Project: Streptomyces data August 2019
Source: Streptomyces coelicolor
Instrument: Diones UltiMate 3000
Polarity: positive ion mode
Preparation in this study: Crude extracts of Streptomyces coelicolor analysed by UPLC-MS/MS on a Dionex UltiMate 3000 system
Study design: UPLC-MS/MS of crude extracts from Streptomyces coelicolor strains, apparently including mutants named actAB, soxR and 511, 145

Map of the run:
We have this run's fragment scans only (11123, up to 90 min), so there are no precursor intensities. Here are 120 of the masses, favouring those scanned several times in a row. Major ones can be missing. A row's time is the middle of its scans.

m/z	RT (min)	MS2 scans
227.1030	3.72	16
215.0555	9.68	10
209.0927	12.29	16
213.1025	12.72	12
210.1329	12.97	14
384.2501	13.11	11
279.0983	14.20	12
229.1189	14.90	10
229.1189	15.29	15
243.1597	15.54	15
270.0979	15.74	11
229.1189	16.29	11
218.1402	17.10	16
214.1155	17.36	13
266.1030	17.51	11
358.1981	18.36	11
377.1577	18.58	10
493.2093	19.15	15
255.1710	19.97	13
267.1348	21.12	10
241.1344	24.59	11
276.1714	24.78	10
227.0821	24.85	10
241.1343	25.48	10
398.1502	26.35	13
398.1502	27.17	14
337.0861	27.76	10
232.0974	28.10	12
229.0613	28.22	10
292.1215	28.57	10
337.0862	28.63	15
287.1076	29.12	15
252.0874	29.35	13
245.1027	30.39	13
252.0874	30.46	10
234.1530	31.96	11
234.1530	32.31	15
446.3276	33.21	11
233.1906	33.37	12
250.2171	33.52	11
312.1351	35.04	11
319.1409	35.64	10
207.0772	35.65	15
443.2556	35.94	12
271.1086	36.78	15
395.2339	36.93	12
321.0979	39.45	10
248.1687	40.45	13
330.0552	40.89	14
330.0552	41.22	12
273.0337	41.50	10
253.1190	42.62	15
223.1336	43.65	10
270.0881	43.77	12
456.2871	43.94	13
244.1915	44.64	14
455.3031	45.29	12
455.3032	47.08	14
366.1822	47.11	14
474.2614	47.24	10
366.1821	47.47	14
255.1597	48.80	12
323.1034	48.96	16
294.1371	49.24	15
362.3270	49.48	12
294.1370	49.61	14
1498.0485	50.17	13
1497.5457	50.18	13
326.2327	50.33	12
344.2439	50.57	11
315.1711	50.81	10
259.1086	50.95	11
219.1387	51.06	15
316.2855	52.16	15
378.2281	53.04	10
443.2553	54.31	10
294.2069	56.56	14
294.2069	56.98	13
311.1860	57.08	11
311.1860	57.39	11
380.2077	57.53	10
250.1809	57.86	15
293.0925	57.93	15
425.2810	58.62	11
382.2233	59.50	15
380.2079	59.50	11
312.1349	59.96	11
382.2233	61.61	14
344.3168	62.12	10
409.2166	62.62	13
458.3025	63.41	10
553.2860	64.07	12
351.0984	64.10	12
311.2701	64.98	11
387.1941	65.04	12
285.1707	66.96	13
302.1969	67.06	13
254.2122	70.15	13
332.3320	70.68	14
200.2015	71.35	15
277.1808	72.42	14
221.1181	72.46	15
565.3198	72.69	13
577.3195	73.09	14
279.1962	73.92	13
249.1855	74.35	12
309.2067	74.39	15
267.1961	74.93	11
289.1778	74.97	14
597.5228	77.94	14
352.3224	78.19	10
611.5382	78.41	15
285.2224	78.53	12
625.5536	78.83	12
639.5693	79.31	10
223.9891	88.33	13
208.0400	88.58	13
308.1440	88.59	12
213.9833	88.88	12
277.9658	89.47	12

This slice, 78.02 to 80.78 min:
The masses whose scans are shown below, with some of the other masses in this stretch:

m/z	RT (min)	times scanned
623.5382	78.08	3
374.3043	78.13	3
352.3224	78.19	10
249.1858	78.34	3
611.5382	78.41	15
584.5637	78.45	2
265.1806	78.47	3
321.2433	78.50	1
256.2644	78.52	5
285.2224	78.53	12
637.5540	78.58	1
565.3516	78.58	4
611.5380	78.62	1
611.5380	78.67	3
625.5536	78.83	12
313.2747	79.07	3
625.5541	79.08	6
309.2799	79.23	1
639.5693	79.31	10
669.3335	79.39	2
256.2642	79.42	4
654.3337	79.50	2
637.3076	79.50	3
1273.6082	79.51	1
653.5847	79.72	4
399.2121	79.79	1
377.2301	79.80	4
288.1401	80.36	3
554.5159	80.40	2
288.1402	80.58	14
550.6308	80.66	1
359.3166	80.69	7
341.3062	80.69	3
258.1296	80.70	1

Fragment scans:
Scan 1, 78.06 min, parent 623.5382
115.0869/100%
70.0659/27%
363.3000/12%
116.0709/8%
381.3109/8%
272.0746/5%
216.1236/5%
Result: C37H71N2O5+; most likely C37H70N2O5 as [M+H]+. No structure assigned. Estimated probability 0.96.
Possible structures for C37H70N2O5 [M+H]+ (probability):
  16% CCCCCCCC=CC(CCCCCCC(=O)NC(CCCN)C(=O)O)OC(=O)CCCCCCCCCCCCCC
  6% CCCCCCC=CCCCCCCCC(=O)OC(CCCCCCCC)CCCCCCC(=O)NC(CCCN)C(=O)O
  5% CCCCCCCCC=CCCCC(CCCCCCCC(=O)NC(CCCN)C(=O)O)OC(=O)CCCCCCCCC
  73% other

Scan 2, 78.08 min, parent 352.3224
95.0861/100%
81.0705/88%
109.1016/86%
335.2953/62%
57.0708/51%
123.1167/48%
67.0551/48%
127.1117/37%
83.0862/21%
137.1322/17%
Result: Losses from the precursor: NH3 to 335.2953. C22H42NO2+; most likely C22H38O2 as [M+NH4]+. No structure assigned. Estimated probability 0.90. Likely class: Fatty Acyls.

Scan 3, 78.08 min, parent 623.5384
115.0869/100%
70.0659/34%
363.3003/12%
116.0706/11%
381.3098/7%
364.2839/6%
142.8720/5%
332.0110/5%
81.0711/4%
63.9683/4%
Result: C37H71N2O5+; most likely C37H70N2O5 as [M+H]+. No structure assigned. Estimated probability 0.96. Likely class: Carboxylic acids and derivatives.
Possible structures for C37H70N2O5 [M+H]+ (probability):
  16% CCCCCCCC=CC(CCCCCCC(=O)NC(CCCN)C(=O)O)OC(=O)CCCCCCCCCCCCCC
  6% CCCCCCC=CCCCCCCCC(=O)OC(CCCCCCCC)CCCCCCC(=O)NC(CCCN)C(=O)O
  5% CCCCCCCCC=CCCCC(CCCCCCCC(=O)NC(CCCN)C(=O)O)OC(=O)CCCCCCCCC
  73% other

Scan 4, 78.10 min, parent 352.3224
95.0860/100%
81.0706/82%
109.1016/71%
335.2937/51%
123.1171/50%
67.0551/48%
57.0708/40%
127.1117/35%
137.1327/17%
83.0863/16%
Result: Fragment formulas: 123.1171 C9H15+, 109.1016 C8H13+, 95.0860 C7H11+, 81.0706 C6H9+, 67.0551 C5H7+, 57.0708 C4H9+. A weak lead: FA 22:3, C22H38O2, [M+NH4]+. Estimated probability 0.51.

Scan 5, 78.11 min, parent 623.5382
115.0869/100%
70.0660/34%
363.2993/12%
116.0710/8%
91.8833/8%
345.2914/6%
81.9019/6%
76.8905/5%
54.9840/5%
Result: C37H71N2O5+; most likely C37H70N2O5 as [M+H]+. No structure assigned. Estimated probability 0.95. Likely class: Carboxylic acids and derivatives.
Possible structures for C37H70N2O5 [M+H]+ (probability):
  16% CCCCCCCC=CC(CCCCCCC(=O)NC(CCCN)C(=O)O)OC(=O)CCCCCCCCCCCCCC
  6% CCCCCCC=CCCCCCCCC(=O)OC(CCCCCCCC)CCCCCCC(=O)NC(CCCN)C(=O)O
  5% CCCCCCCCC=CCCCC(CCCCCCCC(=O)NC(CCCN)C(=O)O)OC(=O)CCCCCCCCC
  73% other

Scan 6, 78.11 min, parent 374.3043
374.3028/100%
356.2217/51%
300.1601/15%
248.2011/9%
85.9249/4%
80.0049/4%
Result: Ion formula C22H41NNaO2+; adduct and structure open. This ion alone may not settle the call.

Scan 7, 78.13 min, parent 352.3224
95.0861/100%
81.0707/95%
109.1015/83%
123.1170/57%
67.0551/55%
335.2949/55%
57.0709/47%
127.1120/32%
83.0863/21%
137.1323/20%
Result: Losses from the precursor: NH3 to 335.2949. A weak lead: FA 22:3, C22H38O2, [M+NH4]+. Estimated probability 0.51.

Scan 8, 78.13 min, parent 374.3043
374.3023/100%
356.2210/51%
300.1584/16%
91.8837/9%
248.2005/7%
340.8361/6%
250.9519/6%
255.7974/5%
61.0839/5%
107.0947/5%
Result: Ion formula C22H41NNaO2+; adduct and structure open. This ion alone may not settle the call.

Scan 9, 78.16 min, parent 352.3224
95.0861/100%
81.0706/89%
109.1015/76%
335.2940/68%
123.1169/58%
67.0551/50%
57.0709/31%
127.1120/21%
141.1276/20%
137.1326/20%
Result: A weak lead: FA 22:3, C22H38O2, [M+NH4]+. Estimated probability 0.51.

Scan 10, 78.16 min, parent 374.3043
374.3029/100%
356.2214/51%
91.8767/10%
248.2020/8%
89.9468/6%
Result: Ion formula C22H41NNaO2+; adduct and structure open. This ion alone may not settle the call.

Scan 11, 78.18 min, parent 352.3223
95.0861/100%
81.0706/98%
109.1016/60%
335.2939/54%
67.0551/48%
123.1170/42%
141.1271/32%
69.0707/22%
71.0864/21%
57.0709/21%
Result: Losses from the precursor: NH3 to 335.2939. A weak lead: FA 22:3, C22H38O2, [M+NH4]+. Estimated probability 0.50.

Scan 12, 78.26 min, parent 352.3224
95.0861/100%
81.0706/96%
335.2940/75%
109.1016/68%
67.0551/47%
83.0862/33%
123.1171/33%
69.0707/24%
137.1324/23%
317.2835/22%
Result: Losses from the precursor: H2O + NH3 to 317.2835. A weak lead: FA 22:3, C22H38O2, [M+NH4]+. Estimated probability 0.54.

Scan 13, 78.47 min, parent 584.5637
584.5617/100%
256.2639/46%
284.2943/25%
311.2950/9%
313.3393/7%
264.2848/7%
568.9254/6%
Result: Probably Cer 36:0;O3, C36H73NO4, as [M+H]+. Estimated probability 0.71.

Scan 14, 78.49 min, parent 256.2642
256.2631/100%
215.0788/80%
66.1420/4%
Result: Tentative composition C16H34NO+. This scan alone may not settle the call.

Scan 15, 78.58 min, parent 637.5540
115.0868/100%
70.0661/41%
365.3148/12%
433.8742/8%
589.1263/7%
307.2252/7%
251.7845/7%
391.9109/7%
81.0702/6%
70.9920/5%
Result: C38H73N2O5+; most likely C38H72N2O5 as [M+H]+. No structure assigned. This scan alone may not settle the call. Estimated probability 0.90.
Possible structures for C38H72N2O5 [M+H]+ (probability):
  14% CCCCCCCCC=CC(CCCCCCC(=O)NC(CCCN)C(=O)O)OC(=O)CCCCCCCCCCCCCC
  5% CCCCCCC=CCCCCCCCC(=O)OC(CCCCCCCC)CCCCCCCC(=O)NC(CCCN)C(=O)O
  81% other

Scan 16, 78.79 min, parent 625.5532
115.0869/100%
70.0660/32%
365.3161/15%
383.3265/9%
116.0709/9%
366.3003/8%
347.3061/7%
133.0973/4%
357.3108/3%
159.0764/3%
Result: C37H73N2O5+; most likely C37H72N2O5 as [M+H]+. No structure assigned. Estimated probability 0.99.
Possible structures for C37H72N2O5 [M+H]+ (probability):
  19% Ornithine-containing lipid, CC(C)CCCCCCCCCCCC(=O)OC(CCCCCCCCCCCC(C)C)CC(=O)NC(CCCN)C(=O)O
  5% CCCCCCCCCCCCCCC(CC(=O)NC(CCCN)C(=O)O)OC(=O)CCCCCCCCCCCC(C)C (in silico)
  76% other

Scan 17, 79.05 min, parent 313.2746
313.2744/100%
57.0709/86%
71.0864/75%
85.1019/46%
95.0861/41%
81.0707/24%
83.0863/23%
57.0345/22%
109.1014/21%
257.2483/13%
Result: Assigned ions: 71.0864 C5H11+, 57.0709 C4H9+. Probably MG 16:0, C19H38O4, as [M+H-H2O]+. Estimated probability 0.84.

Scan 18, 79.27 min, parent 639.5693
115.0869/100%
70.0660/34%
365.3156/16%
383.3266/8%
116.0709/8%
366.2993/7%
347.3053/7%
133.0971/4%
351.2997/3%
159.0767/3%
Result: C38H75N2O5+; most likely C38H74N2O5 as [M+H]+. No structure assigned. Estimated probability 0.97. Likely class: Carboxylic acids and derivatives.
Possible structures for C38H74N2O5 [M+H]+ (probability):
  8% CCCCCCCCCCCCCCCCC(=O)OC(CCCCCCCCCCCCC)CC(=O)NC(CCCN)C(=O)O (in silico)
  3% CCCCCCCCCCCCCCCCC(=O)OC(CCCCCCCC)CCCCCCC(=O)NC(CCCN)C(=O)O
  3% CC(C)CCCCCCCCCCCCCC(=O)OC(CCCCCCCCCCC(C)C)CC(=O)NC(CCCN)C(=O)O (in silico)
  86% other

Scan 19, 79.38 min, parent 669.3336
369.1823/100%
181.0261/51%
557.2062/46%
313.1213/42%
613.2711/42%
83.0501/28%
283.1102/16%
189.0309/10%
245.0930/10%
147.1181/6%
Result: Losses from the precursor: C4H8 to 613.2711. C34H55O9P2+; most likely C34H54O9P2 as [M+H]+. No structure assigned. This scan alone may not settle the call. Estimated probability 0.79.
Possible structures for C34H54O9P2 [M+H]+ (probability):
  15% COP(=O)(OCC1(CO)COP(=O)(Oc2ccc(C(C)(C)C)cc2C(C)(C)C)OC1)Oc1ccc(C(C)(C)C)cc1C(C)(C)C (in silico)
  85% other

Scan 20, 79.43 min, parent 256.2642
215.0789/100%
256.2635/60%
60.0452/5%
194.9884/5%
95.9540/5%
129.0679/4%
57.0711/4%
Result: Ion formula C16H34NO+; adduct and structure open. This scan alone may not settle the call.

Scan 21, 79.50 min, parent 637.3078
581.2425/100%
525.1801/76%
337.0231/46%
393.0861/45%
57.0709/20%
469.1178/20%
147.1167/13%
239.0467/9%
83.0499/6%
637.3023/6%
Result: Fragments: 581.2425 C29H43O8P2+, 525.1801 C25H35O8P2+, 337.0231 C11H15O8P2+. [M+H]+ of C33H50O8P2; best candidate, uncertain: CC(C)(C)c1ccc(OP2(=O)OCC3(CO2)COP(=O)(Oc2ccc(C(C)(C)C)cc2C(C)(C)C)OC3)c(C(C)(C)C)c1. Estimated probability 0.65. Likely class: Organic phosphoric acids and derivatives.
Possible structures for C33H50O8P2 [M+H]+ (probability):
  65% CC(C)(C)c1ccc(OP2(=O)OCC3(CO2)COP(=O)(Oc2ccc(C(C)(C)C)cc2C(C)(C)C)OC3)c(C(C)(C)C)c1
  35% other

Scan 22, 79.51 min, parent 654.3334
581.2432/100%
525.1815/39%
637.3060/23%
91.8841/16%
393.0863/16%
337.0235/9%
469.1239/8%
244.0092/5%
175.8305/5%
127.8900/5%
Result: Appears at about the same time as scan 21, and the two masses fit one molecule, C33H50O8P2, as [M+H]+ there and [M+NH4]+ here. The ion is then C33H54NO8P2+.
Possible structures for C33H50O8P2 [M+NH4]+ (probability):
  33% CC(C)(C)c1ccc(OP2(=O)OCC3(CO2)COP(=O)(Oc2ccc(C(C)(C)C)cc2C(C)(C)C)OC3)c(C(C)(C)C)c1
  67% other

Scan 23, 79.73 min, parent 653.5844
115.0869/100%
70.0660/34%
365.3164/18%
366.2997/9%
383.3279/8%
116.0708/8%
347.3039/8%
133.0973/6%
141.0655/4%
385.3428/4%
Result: C39H77N2O5+; most likely C39H76N2O5 as [M+H]+. No structure assigned. Estimated probability 0.95.
Possible structures for C39H76N2O5 [M+H]+ (probability):
  15% CCCCCCCCCCCCCCCCC(=O)OC(CCCCCCCCCCCCCC)CC(=O)NC(CCCN)C(=O)O
  6% CC(C)CCCCCCCCCCCCCC(=O)OC(CCCCCCCCCCCC(C)C)CC(=O)NC(CCCN)C(=O)O (in silico)
  3% CCCCCCCCCCCCCCCCC(=O)OC(CCCCCCCC)CCCCCCCC(=O)NC(CCCN)C(=O)O
  76% other

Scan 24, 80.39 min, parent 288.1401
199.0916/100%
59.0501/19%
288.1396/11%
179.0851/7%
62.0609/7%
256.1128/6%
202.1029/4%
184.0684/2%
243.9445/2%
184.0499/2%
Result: Ion formula C17H19FNO2+; adduct and structure open. Estimated probability 0.99.

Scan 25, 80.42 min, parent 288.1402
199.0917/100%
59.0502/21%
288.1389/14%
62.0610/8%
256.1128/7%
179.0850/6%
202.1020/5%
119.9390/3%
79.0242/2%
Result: Ion formula C17H19FNO2+; adduct and structure open. Estimated probability 0.99. Likely class: Benzene and substituted derivatives.

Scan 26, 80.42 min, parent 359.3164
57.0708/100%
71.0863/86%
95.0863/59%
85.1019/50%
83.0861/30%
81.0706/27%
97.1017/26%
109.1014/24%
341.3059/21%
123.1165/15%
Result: Peaks explained: 95.0863 C7H11+, 71.0863 C5H11+, 57.0708 C4H9+. [M+H]+ of MG 18:0, C21H42O4. Estimated probability 0.92.

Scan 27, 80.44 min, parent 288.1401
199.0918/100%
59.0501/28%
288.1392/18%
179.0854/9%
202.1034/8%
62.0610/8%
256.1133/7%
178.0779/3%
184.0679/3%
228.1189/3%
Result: Ion formula C17H19FNO2+; adduct and structure open. Estimated probability 0.99. Likely class: Benzene and substituted derivatives.

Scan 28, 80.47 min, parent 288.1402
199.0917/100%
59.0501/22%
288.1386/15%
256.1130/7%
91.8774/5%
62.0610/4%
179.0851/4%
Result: Ion formula C17H19FNO2+; adduct and structure open. Estimated probability 0.99. Likely class: Benzene and substituted derivatives.

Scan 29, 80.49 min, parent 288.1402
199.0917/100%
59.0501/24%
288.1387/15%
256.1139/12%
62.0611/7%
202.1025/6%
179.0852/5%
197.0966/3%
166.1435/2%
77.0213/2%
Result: C17H19FNO2+; most likely C17H18FNO2 as [M+H]+. No structure assigned. Estimated probability 0.99. Likely class: Benzene and substituted derivatives.

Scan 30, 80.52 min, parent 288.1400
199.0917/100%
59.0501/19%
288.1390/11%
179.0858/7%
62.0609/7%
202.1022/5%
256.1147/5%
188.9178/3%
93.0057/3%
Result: Ion formula C17H19FNO2+; adduct and structure open. Estimated probability 0.99.

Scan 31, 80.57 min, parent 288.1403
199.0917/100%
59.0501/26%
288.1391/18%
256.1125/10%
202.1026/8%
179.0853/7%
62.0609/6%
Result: Ion formula C17H19FNO2+; adduct and structure open. Estimated probability 0.99.

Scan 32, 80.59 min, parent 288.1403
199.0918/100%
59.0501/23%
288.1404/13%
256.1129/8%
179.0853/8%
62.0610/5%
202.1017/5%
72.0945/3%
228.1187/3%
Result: Ion formula C17H19FNO2+; adduct and structure open. Estimated probability 0.99. Likely class: Benzene and substituted derivatives.

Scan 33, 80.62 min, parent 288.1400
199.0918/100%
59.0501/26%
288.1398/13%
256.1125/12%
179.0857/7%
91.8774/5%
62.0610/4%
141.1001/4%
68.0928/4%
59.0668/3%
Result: Assigned ions: 256.1125 C16H15FNO+, 199.0918 C14H12F+, 179.0857 C14H11+, 62.0610 C2H8NO+, 59.0501 C3H7O+. C17H19FNO2+; most likely C17H18FNO2 as [M+H]+. No structure assigned. Estimated probability 0.99. Likely class: Benzene and substituted derivatives.

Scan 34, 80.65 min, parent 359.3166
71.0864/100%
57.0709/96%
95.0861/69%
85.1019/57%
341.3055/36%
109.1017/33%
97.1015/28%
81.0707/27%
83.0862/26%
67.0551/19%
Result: Fragment formulas: 95.0861 C7H11+, 71.0864 C5H11+, 57.0709 C4H9+. [M+H]+ of MG 18:0, C21H42O4. Estimated probability 0.94.

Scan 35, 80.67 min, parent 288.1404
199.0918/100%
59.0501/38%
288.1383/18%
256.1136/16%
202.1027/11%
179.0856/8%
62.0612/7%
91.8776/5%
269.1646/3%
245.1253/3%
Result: C17H19FNO2+; most likely C17H18FNO2 as [M+H]+. No structure assigned. Estimated probability 0.99. Likely class: Benzene and substituted derivatives.

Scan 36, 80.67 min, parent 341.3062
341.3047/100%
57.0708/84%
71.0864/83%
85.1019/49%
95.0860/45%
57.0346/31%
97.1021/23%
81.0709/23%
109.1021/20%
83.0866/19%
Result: This mass peaks at the same time as that of scan 26, and the two masses fit one molecule, C21H42O4, as [M+H]+ there and [M+H-H2O]+ here. A weak lead: MG 18:0, C21H42O4, [M+H-H2O]+. This ion alone may not settle the call. Estimated probability 0.56.

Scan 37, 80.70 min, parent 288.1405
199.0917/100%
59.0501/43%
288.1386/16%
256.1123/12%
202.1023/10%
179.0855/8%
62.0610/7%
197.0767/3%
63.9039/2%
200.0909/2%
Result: Ion formula C17H19FNO2+; adduct and structure open. Estimated probability 0.99.

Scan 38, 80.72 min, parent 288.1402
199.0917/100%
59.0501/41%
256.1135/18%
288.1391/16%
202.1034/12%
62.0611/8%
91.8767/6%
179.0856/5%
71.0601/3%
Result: Fragment formulas: 256.1135 C16H15FNO+, 202.1034 C13H13FN+, 199.0917 C14H12F+, 59.0501 C3H7O+. C17H19FNO2+; most likely C17H18FNO2 as [M+H]+. No structure assigned. Estimated probability 0.99. Likely class: Benzene and substituted derivatives.

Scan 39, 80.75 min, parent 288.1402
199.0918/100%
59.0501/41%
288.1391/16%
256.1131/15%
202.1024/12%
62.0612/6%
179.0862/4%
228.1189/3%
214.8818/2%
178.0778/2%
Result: C17H19FNO2+; most likely C17H18FNO2 as [M+H]+. No structure assigned. Estimated probability 0.99.

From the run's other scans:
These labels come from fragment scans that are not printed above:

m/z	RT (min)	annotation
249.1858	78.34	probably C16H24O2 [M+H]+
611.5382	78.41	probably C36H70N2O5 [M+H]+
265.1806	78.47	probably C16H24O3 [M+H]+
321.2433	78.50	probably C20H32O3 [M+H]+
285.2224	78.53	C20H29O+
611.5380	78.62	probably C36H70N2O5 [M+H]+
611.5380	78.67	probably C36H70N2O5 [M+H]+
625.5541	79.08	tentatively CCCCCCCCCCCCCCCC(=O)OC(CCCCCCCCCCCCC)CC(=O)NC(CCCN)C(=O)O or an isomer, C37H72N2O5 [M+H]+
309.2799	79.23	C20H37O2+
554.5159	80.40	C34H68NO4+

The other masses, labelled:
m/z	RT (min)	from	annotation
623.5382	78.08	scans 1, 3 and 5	probably C37H70N2O5 [M+H]+
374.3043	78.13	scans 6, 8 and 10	probably C22H41NNaO2+
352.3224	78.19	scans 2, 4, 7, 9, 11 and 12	tentatively FA 22:3, C22H38O2 [M+NH4]+
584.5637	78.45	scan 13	likely Cer 36:0;O3, C36H73NO4 [M+H]+
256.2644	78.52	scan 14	tentatively C16H34NO+
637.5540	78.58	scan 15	probably C38H72N2O5 [M+H]+
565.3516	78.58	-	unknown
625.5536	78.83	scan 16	probably C37H72N2O5 [M+H]+
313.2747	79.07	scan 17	likely MG 16:0, C19H38O4 [M+H-H2O]+
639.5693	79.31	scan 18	probably C38H74N2O5 [M+H]+
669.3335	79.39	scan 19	probably C34H54O9P2 [M+H]+
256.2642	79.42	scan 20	probably C16H34NO+
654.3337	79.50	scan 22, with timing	probably [M+NH4]+ of the molecule that gives 637.3076 (C33H50O8P2), usually a lab contaminant
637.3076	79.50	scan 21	tentatively CC(C)(C)c1ccc(OP2(=O)OCC3(CO2)COP(=O)(Oc2ccc(C(C)(C)C)cc2C(C)(C)C)OC3)c(C(C)(C)C)c1, C33H50O8P2 [M+H]+, usually a lab contaminant
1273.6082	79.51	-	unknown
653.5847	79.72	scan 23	probably C39H76N2O5 [M+H]+
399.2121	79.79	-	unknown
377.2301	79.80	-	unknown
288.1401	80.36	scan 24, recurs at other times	C17H19FNO2+ (perhaps background, or a peak's tail)
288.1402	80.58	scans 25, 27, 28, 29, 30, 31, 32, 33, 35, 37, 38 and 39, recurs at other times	probably C17H18FNO2 [M+H]+ (perhaps background, or a peak's tail)
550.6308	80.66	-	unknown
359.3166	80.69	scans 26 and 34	MG 18:0, C21H42O4 [M+H]+
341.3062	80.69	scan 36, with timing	probably [M+H-H2O]+ of the molecule that gives 359.3166 (MG 18:0)
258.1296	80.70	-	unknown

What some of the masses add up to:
- At 79.50 min, 2 masses probably come from one molecule, tentatively CC(C)(C)c1ccc(OP2(=O)OCC3(CO2)COP(=O)(Oc2ccc(C(C)(C)C)cc2C(C)(C)C)OC3)c(C(C)(C)C)c1 (C33H50O8P2), usually a lab contaminant: 637.3076 [M+H]+ and 654.3337 [M+NH4]+.
- At 80.69 min, 2 masses probably come from one molecule, MG 18:0 (C21H42O4): 359.3166 [M+H]+ and 341.3062 [M+H-H2O]+.